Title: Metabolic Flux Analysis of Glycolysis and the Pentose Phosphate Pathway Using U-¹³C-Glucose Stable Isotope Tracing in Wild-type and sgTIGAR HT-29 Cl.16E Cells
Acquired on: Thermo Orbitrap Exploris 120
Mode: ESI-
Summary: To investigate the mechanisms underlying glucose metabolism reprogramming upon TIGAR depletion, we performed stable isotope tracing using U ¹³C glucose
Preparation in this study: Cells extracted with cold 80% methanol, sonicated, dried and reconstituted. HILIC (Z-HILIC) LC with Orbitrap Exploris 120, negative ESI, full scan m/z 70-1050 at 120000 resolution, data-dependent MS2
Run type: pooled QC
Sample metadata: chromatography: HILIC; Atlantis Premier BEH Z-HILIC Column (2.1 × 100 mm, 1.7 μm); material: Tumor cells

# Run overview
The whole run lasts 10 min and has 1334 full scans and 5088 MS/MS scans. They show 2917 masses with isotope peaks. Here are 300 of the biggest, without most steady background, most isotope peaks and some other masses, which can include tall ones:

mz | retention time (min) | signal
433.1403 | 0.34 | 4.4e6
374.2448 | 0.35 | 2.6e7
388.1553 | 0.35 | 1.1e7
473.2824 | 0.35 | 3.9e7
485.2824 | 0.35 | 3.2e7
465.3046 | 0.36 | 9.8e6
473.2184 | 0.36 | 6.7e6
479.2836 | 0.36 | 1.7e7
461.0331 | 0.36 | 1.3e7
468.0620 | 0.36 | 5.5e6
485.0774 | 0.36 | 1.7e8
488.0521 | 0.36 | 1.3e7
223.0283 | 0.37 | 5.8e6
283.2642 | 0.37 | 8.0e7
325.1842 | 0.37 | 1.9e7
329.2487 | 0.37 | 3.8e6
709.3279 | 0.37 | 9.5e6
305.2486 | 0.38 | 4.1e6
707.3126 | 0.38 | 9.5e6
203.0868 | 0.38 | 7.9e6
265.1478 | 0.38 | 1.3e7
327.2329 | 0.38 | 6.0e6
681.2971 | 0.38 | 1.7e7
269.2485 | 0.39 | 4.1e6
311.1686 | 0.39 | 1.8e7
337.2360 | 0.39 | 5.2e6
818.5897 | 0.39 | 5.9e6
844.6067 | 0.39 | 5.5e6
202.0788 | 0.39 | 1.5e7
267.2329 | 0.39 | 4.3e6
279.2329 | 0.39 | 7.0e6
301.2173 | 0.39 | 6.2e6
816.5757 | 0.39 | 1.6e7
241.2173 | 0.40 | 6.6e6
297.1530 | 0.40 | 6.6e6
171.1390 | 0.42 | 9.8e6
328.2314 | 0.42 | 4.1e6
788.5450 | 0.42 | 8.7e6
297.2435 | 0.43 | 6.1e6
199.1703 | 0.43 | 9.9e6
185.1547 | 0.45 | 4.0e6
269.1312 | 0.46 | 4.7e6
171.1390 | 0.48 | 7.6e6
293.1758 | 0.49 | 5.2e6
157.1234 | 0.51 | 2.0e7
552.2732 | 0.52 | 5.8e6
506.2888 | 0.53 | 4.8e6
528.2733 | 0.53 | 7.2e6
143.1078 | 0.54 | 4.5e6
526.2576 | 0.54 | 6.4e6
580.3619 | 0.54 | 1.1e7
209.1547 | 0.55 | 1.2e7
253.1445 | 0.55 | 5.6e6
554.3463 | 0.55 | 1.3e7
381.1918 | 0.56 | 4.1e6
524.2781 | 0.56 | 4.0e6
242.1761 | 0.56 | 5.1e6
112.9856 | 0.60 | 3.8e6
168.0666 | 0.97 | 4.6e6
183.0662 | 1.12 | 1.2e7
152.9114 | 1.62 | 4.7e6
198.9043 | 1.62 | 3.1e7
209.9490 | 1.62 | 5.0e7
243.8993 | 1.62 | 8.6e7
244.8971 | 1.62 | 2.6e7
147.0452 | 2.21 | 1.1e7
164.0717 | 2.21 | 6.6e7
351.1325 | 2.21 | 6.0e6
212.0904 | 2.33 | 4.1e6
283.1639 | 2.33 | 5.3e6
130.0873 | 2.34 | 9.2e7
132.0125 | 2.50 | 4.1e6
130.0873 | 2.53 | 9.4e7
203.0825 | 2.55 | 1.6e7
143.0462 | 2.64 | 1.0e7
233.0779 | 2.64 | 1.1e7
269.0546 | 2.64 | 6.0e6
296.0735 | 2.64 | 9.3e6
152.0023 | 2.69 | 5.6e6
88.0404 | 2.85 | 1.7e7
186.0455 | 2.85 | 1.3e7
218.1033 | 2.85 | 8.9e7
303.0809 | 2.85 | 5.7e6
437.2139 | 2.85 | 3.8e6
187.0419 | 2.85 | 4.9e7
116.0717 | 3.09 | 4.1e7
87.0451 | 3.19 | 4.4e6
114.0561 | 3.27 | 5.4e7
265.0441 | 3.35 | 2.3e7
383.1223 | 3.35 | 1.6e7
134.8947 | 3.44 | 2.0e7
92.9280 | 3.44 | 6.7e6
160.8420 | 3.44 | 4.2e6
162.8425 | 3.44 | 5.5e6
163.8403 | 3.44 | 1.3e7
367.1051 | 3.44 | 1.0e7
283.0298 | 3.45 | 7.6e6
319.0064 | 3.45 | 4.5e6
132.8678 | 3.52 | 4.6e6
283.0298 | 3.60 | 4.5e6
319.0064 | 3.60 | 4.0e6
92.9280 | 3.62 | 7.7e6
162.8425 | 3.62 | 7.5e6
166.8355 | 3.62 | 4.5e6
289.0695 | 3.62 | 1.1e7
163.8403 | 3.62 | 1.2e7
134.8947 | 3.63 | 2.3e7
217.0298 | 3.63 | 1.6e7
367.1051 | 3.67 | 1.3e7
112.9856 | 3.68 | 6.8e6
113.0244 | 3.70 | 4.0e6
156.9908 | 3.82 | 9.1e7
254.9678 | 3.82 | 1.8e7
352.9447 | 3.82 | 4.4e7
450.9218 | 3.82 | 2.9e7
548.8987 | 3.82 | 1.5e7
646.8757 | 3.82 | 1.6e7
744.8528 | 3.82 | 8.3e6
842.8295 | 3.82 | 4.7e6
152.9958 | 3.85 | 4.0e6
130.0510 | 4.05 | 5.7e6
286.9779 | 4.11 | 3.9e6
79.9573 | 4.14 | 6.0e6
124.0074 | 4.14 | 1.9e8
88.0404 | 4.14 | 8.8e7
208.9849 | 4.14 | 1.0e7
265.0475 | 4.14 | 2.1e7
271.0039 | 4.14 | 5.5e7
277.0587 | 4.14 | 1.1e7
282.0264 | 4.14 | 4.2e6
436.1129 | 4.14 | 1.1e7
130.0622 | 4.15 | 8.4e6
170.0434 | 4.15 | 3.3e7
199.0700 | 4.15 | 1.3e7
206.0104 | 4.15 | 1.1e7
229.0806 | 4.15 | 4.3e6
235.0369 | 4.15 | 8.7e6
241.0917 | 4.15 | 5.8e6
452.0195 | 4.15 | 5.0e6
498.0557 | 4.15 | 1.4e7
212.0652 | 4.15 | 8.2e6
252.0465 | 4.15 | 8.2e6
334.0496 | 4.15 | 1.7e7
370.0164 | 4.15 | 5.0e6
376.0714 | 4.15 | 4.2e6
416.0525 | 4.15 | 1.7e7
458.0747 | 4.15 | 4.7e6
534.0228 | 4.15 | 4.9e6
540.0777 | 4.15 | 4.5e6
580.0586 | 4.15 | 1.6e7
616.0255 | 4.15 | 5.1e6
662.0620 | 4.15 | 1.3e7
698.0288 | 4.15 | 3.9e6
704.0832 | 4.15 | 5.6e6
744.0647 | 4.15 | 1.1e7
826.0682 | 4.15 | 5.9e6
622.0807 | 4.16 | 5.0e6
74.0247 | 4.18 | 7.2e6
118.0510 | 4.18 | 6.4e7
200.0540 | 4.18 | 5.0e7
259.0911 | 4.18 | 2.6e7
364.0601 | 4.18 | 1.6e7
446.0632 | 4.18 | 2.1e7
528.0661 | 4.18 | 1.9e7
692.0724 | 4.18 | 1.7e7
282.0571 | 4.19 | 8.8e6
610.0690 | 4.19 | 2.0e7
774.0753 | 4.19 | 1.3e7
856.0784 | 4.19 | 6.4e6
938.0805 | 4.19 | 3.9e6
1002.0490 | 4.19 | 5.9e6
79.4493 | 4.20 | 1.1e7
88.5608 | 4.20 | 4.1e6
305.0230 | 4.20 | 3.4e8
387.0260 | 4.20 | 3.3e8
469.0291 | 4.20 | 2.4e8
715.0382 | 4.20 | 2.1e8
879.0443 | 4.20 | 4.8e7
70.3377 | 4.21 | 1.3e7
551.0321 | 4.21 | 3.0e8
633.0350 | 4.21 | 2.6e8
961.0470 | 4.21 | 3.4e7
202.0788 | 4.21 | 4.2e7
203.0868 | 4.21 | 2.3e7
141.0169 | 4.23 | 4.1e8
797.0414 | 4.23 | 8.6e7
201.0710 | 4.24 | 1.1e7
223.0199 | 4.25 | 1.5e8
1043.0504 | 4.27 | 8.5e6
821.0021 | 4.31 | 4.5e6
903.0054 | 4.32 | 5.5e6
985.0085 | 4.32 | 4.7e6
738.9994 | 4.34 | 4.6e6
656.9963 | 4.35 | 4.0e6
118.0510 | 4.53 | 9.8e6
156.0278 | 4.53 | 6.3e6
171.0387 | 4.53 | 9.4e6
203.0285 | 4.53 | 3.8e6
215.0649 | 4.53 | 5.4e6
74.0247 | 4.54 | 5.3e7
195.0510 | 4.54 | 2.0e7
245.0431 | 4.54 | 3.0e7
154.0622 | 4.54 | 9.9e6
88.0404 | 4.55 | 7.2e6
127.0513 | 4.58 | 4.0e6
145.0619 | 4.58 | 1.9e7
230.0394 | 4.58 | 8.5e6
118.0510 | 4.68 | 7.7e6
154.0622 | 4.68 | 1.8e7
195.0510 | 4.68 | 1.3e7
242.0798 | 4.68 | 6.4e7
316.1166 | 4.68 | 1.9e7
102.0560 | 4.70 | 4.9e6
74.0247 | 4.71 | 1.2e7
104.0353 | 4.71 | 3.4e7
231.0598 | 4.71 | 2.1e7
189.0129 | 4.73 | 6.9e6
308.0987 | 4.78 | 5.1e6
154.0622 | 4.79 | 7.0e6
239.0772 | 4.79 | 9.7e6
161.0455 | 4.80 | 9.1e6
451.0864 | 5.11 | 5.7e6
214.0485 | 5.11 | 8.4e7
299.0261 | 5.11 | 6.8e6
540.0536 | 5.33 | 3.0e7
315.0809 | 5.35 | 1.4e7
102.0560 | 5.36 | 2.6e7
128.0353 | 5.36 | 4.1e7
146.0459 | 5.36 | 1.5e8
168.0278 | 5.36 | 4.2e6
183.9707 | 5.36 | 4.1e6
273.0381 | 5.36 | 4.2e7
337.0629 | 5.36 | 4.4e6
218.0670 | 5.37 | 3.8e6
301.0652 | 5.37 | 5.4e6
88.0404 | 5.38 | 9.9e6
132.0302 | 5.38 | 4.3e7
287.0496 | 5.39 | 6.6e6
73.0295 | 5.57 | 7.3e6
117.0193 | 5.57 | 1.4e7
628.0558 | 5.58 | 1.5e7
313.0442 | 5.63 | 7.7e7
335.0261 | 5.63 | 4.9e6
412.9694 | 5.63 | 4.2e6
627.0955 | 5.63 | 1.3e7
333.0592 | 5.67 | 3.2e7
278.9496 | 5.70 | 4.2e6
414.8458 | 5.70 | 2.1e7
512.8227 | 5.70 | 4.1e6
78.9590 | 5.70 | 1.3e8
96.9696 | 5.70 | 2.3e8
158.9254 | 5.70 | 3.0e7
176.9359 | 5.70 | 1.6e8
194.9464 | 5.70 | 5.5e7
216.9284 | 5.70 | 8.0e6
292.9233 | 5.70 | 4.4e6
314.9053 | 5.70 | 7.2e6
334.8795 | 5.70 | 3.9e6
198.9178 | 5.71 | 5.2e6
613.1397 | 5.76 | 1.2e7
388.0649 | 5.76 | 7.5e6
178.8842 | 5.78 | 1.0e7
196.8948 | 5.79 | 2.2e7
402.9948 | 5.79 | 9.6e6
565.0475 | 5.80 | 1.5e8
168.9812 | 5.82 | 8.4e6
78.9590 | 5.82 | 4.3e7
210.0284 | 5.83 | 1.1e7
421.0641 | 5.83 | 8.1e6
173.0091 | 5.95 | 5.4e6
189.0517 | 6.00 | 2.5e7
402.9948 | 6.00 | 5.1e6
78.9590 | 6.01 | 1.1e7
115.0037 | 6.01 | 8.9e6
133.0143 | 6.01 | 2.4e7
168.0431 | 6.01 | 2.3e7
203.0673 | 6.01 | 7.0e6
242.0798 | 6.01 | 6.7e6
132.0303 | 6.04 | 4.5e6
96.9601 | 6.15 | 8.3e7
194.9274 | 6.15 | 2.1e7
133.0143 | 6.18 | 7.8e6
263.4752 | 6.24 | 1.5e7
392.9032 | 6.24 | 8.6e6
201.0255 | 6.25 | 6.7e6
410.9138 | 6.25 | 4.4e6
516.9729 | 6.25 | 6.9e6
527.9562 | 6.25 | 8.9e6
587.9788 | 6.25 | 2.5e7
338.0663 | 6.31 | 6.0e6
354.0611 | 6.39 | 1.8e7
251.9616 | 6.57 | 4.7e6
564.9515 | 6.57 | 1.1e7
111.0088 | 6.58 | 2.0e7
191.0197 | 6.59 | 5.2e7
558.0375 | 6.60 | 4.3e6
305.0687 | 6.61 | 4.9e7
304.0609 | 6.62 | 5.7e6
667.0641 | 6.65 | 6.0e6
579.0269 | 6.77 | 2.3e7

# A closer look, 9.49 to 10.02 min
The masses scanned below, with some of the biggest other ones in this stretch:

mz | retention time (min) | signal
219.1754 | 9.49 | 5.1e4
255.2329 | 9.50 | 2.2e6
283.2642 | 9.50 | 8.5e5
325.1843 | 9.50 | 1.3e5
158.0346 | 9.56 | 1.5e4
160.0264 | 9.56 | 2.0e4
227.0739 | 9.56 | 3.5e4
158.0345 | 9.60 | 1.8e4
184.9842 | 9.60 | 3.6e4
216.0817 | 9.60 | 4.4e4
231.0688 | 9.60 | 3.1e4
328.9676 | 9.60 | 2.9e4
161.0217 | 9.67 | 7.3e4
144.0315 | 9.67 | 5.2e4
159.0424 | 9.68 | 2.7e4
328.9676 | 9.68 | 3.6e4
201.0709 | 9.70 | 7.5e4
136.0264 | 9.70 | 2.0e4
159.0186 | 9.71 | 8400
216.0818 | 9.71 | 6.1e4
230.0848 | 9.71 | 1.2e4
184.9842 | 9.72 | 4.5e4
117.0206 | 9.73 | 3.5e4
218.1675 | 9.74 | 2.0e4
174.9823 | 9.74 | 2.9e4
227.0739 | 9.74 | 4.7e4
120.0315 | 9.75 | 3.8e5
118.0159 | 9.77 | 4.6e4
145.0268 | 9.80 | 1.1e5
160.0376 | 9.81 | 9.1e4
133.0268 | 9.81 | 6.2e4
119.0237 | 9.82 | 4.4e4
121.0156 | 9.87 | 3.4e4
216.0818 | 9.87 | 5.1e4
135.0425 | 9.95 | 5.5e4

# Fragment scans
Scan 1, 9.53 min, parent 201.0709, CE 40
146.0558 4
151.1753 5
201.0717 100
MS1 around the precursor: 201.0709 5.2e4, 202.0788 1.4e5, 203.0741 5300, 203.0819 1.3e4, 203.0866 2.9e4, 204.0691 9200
Best ion formula, uncertain: C16H9-. May be an in-source fragment.

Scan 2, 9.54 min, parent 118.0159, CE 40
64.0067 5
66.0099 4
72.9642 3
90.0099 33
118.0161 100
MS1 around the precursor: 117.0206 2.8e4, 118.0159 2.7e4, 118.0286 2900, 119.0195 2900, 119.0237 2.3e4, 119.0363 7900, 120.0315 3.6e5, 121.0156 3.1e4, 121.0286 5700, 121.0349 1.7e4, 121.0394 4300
Ion C4N5-, likely [M-H]- of C4HN5; structure open.

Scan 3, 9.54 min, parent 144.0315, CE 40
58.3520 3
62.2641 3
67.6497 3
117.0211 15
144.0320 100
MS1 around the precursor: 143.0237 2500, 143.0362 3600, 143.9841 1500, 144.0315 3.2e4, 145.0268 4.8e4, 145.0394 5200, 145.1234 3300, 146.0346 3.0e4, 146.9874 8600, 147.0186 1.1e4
Ion C6H2N5-, likely [M-H]- of C6H3N5; structure open. This scan alone may not settle the call.

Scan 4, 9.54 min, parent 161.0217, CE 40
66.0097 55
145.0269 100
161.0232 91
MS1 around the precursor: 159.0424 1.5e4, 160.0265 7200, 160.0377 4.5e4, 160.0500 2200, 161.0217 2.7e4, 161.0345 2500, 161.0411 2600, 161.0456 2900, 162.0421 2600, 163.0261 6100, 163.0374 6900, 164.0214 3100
Best ion formula, uncertain: C5HN6O-.

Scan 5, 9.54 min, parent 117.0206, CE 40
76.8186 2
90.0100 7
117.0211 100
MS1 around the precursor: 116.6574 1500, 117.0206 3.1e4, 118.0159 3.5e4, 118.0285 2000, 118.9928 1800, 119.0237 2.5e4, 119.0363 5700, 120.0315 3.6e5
The ion is C5HN4-. This scan alone may not settle the call.
Peaks:
  117.0211 C5HN4- (precursor)
  90.0100 C4N3- loss of HCN

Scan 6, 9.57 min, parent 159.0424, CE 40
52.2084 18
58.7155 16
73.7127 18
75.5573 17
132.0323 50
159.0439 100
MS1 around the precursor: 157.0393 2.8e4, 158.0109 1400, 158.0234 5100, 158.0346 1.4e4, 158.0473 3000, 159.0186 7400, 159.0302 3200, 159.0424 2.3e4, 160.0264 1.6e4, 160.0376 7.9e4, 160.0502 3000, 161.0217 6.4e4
The ion is C6H3N6-. This scan alone may not settle the call.

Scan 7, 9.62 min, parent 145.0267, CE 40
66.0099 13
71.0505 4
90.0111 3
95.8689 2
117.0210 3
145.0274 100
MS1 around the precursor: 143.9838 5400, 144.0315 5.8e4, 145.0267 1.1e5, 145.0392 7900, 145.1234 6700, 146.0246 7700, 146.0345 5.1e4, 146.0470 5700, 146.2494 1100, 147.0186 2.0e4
Ion C5HN6-, likely [M-H]- of C5H2N6; structure open.

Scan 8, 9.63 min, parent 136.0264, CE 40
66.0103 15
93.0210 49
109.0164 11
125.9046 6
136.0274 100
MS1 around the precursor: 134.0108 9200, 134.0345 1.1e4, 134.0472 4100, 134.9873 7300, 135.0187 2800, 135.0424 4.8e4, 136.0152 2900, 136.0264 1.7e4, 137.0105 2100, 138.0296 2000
Ion C4H2N5O-, likely [M-H]- of C4H3N5O; structure open.

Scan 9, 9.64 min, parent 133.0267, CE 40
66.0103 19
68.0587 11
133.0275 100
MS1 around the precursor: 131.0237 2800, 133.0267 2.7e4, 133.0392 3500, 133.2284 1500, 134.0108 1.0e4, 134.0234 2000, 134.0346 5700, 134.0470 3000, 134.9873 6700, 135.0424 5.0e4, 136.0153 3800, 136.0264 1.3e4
The ion is C4HN6-. May be an in-source fragment.

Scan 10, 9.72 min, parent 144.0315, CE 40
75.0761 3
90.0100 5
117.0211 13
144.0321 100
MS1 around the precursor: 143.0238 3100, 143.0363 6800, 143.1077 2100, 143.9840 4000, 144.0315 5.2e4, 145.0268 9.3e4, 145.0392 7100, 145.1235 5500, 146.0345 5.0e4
Ion C6H2N5-, likely [M-H]- of C6H3N5; structure open.
Peaks:
  144.0321 C6H2N5- (precursor)
  90.0100 C4N3- loss of C2H2N2
Possible structures for C6H3N5 [M-H]- (probability):
  0.45 7H-purine-6-carbonitrile, N#Cc1ncnc2nc[nH]c12
  0.55 none of these

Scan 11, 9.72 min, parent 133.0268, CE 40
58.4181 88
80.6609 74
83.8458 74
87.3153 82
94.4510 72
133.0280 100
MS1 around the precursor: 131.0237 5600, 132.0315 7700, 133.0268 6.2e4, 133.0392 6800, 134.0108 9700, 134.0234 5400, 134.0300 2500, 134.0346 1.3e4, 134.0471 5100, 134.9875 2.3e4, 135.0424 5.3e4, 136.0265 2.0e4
The ion is C4HN6-. May be an in-source fragment. Much of the strong signal is not assigned to this ion.

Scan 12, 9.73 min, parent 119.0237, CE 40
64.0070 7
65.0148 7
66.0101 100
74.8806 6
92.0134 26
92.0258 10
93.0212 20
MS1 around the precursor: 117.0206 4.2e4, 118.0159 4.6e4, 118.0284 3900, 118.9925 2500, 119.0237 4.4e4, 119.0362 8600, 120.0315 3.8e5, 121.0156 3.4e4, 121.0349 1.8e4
Neutral losses: HCN to 92.0134. No formula scored well. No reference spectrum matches.

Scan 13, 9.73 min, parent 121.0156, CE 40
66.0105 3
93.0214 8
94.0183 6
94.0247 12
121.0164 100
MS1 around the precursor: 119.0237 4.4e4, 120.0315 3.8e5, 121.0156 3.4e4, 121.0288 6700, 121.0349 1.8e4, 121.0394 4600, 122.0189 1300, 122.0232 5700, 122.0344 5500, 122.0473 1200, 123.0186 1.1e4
Best ion formula, uncertain: C4HN4O-.

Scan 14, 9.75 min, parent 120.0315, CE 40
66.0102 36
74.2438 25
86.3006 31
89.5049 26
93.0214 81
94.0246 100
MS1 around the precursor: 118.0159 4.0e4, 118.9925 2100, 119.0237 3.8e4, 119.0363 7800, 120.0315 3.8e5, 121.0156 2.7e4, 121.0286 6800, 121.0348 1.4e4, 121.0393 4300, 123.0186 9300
Ion C4H2N5-, likely [M-H]- of C4H3N5; structure open. Much of the strong signal is not assigned to this ion.

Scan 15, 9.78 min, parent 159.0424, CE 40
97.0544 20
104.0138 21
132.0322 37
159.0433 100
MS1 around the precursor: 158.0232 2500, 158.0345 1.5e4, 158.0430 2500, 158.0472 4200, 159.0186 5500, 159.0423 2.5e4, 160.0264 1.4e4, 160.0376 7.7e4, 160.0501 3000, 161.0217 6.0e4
Best ion formula, uncertain: C6H3N6-.
Peaks:
  159.0433 C6H3N6- (precursor)
  104.0138 C4N4-•
Possible structures for C6H4N6 [M-H]- (probability):
  0.42 4-amino-2H-pyrazolo[3,4-d]pyrimidine-3-carbonitrile, N#Cc1[nH]nc2ncnc(N)c12
  0.58 none of these

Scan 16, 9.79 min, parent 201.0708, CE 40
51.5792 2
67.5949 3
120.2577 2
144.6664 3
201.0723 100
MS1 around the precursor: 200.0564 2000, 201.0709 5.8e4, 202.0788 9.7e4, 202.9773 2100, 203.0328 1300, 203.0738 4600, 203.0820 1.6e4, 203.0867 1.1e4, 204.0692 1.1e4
Best ion formula, uncertain: C16H9-. May be an in-source fragment.

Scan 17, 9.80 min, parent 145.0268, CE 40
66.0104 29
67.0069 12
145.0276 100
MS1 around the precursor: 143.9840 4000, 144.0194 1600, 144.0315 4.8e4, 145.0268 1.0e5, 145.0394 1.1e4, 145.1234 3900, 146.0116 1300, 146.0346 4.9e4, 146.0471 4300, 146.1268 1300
The ion is C5HN6-. This scan alone may not settle the call.

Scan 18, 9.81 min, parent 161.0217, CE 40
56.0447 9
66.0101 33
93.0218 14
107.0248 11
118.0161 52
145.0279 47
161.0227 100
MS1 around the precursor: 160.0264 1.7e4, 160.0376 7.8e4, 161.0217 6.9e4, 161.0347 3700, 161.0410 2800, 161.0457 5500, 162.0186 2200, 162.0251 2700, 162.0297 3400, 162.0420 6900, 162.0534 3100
Neutral losses: HNCO to 118.0161. Fragments with one fitting formula: 107.0248 C5H3N2O-. No formula scored well. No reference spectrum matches.

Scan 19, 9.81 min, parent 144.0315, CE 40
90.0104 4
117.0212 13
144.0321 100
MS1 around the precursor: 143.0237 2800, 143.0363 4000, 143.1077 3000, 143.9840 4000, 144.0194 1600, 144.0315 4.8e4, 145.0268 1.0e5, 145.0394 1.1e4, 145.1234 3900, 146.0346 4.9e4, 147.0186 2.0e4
Ion C6H2N5-, likely [M-H]- of C6H3N5; structure open.
Peaks:
  144.0321 C6H2N5- (precursor)
  90.0104 C4N3- loss of C2H2N2
Possible structures for C6H3N5 [M-H]- (probability):
  0.45 7H-purine-6-carbonitrile, N#Cc1ncnc2nc[nH]c12
  0.55 none of these

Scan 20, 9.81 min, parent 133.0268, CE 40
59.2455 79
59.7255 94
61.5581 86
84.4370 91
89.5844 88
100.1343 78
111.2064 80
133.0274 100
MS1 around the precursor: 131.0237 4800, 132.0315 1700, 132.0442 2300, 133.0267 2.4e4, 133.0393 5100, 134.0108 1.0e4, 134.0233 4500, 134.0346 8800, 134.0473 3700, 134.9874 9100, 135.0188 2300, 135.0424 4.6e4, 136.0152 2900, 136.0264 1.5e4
The ion is C4HN6-. May be an in-source fragment. Much of the strong signal is not assigned to this ion.

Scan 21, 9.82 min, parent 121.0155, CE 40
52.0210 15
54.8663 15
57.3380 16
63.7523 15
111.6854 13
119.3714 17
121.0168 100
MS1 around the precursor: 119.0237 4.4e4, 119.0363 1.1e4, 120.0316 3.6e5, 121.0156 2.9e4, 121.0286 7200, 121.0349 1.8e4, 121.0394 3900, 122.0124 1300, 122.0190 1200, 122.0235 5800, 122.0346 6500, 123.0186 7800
Best ion formula, uncertain: C4HN4O-. This scan alone may not settle the call.

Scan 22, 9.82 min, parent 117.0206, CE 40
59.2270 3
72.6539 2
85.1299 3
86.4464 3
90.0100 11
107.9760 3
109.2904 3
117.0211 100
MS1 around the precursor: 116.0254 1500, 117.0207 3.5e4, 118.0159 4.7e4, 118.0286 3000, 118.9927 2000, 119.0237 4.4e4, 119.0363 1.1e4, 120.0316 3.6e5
Best ion formula, uncertain: C5HN4-. This scan alone may not settle the call.

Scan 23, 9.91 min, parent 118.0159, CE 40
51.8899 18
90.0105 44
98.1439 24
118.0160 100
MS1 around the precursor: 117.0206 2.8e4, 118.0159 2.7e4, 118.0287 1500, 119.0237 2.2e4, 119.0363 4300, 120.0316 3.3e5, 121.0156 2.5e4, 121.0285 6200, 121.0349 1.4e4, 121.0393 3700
The ion is C4N5-. This scan alone may not settle the call.

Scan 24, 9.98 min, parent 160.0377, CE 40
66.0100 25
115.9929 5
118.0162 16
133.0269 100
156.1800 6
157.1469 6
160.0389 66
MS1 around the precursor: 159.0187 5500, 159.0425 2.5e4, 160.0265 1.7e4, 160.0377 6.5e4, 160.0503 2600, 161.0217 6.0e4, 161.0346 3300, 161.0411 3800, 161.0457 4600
Ion C5H2N7-, likely [M-H]- of C5H3N7; structure open.
Possible structures for C5H3N7 [M-H]- (probability):
  0.13 N#CNc1nc(N)nc(C#N)n1 (in silico)
  0.06 [4-(cyanoamino)-1,3,5-triazin-2-yl]cyanamide, N#CNc1ncnc(NC#N)n1
  0.04 N#Cc1nnc2ncnn2c1N
  0.03 N#Cc1nc(-n2cnnc2)n[nH]1 (in silico)
  0.74 none of these

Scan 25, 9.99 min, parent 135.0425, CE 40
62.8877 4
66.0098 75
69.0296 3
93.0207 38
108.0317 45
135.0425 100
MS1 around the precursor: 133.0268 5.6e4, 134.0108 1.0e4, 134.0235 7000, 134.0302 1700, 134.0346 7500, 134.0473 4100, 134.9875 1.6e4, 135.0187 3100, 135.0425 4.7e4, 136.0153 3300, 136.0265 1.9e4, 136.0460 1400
Ion C4H3N6-, likely [M-H]- of C4H4N6; structure open.

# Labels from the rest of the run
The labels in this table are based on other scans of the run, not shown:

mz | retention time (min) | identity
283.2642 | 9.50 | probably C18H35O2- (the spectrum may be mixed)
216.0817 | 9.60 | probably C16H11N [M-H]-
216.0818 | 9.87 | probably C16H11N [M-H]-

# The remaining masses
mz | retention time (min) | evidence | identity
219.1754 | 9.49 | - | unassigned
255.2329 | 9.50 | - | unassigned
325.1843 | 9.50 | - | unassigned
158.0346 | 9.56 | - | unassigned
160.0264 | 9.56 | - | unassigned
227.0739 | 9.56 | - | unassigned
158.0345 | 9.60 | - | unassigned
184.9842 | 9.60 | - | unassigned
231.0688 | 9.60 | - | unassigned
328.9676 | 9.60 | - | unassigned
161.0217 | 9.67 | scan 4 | tentatively C5HN6O-
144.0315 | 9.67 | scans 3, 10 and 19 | probably C6H3N5 [M-H]-
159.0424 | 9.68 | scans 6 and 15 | probably C6H3N6-
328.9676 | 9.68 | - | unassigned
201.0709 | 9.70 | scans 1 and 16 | tentatively C16H9-
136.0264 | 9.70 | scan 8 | probably C4H3N5O [M-H]-
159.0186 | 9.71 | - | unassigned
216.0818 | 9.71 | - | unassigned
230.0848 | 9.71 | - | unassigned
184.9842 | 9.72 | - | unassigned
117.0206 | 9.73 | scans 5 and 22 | probably C5HN4-
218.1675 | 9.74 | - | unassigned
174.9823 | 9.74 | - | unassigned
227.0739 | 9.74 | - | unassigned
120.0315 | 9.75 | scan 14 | probably C4H3N5 [M-H]- (the spectrum may be mixed)
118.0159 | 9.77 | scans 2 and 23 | probably C4HN5 [M-H]-
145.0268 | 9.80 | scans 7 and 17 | probably C5H2N6 [M-H]-
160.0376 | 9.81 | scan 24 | probably C5H3N7 [M-H]-
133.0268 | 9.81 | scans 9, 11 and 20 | probably C4HN6-
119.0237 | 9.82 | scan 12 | unassigned
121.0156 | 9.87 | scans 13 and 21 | tentatively C4HN4O-
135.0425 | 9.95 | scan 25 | probably C4H4N6 [M-H]-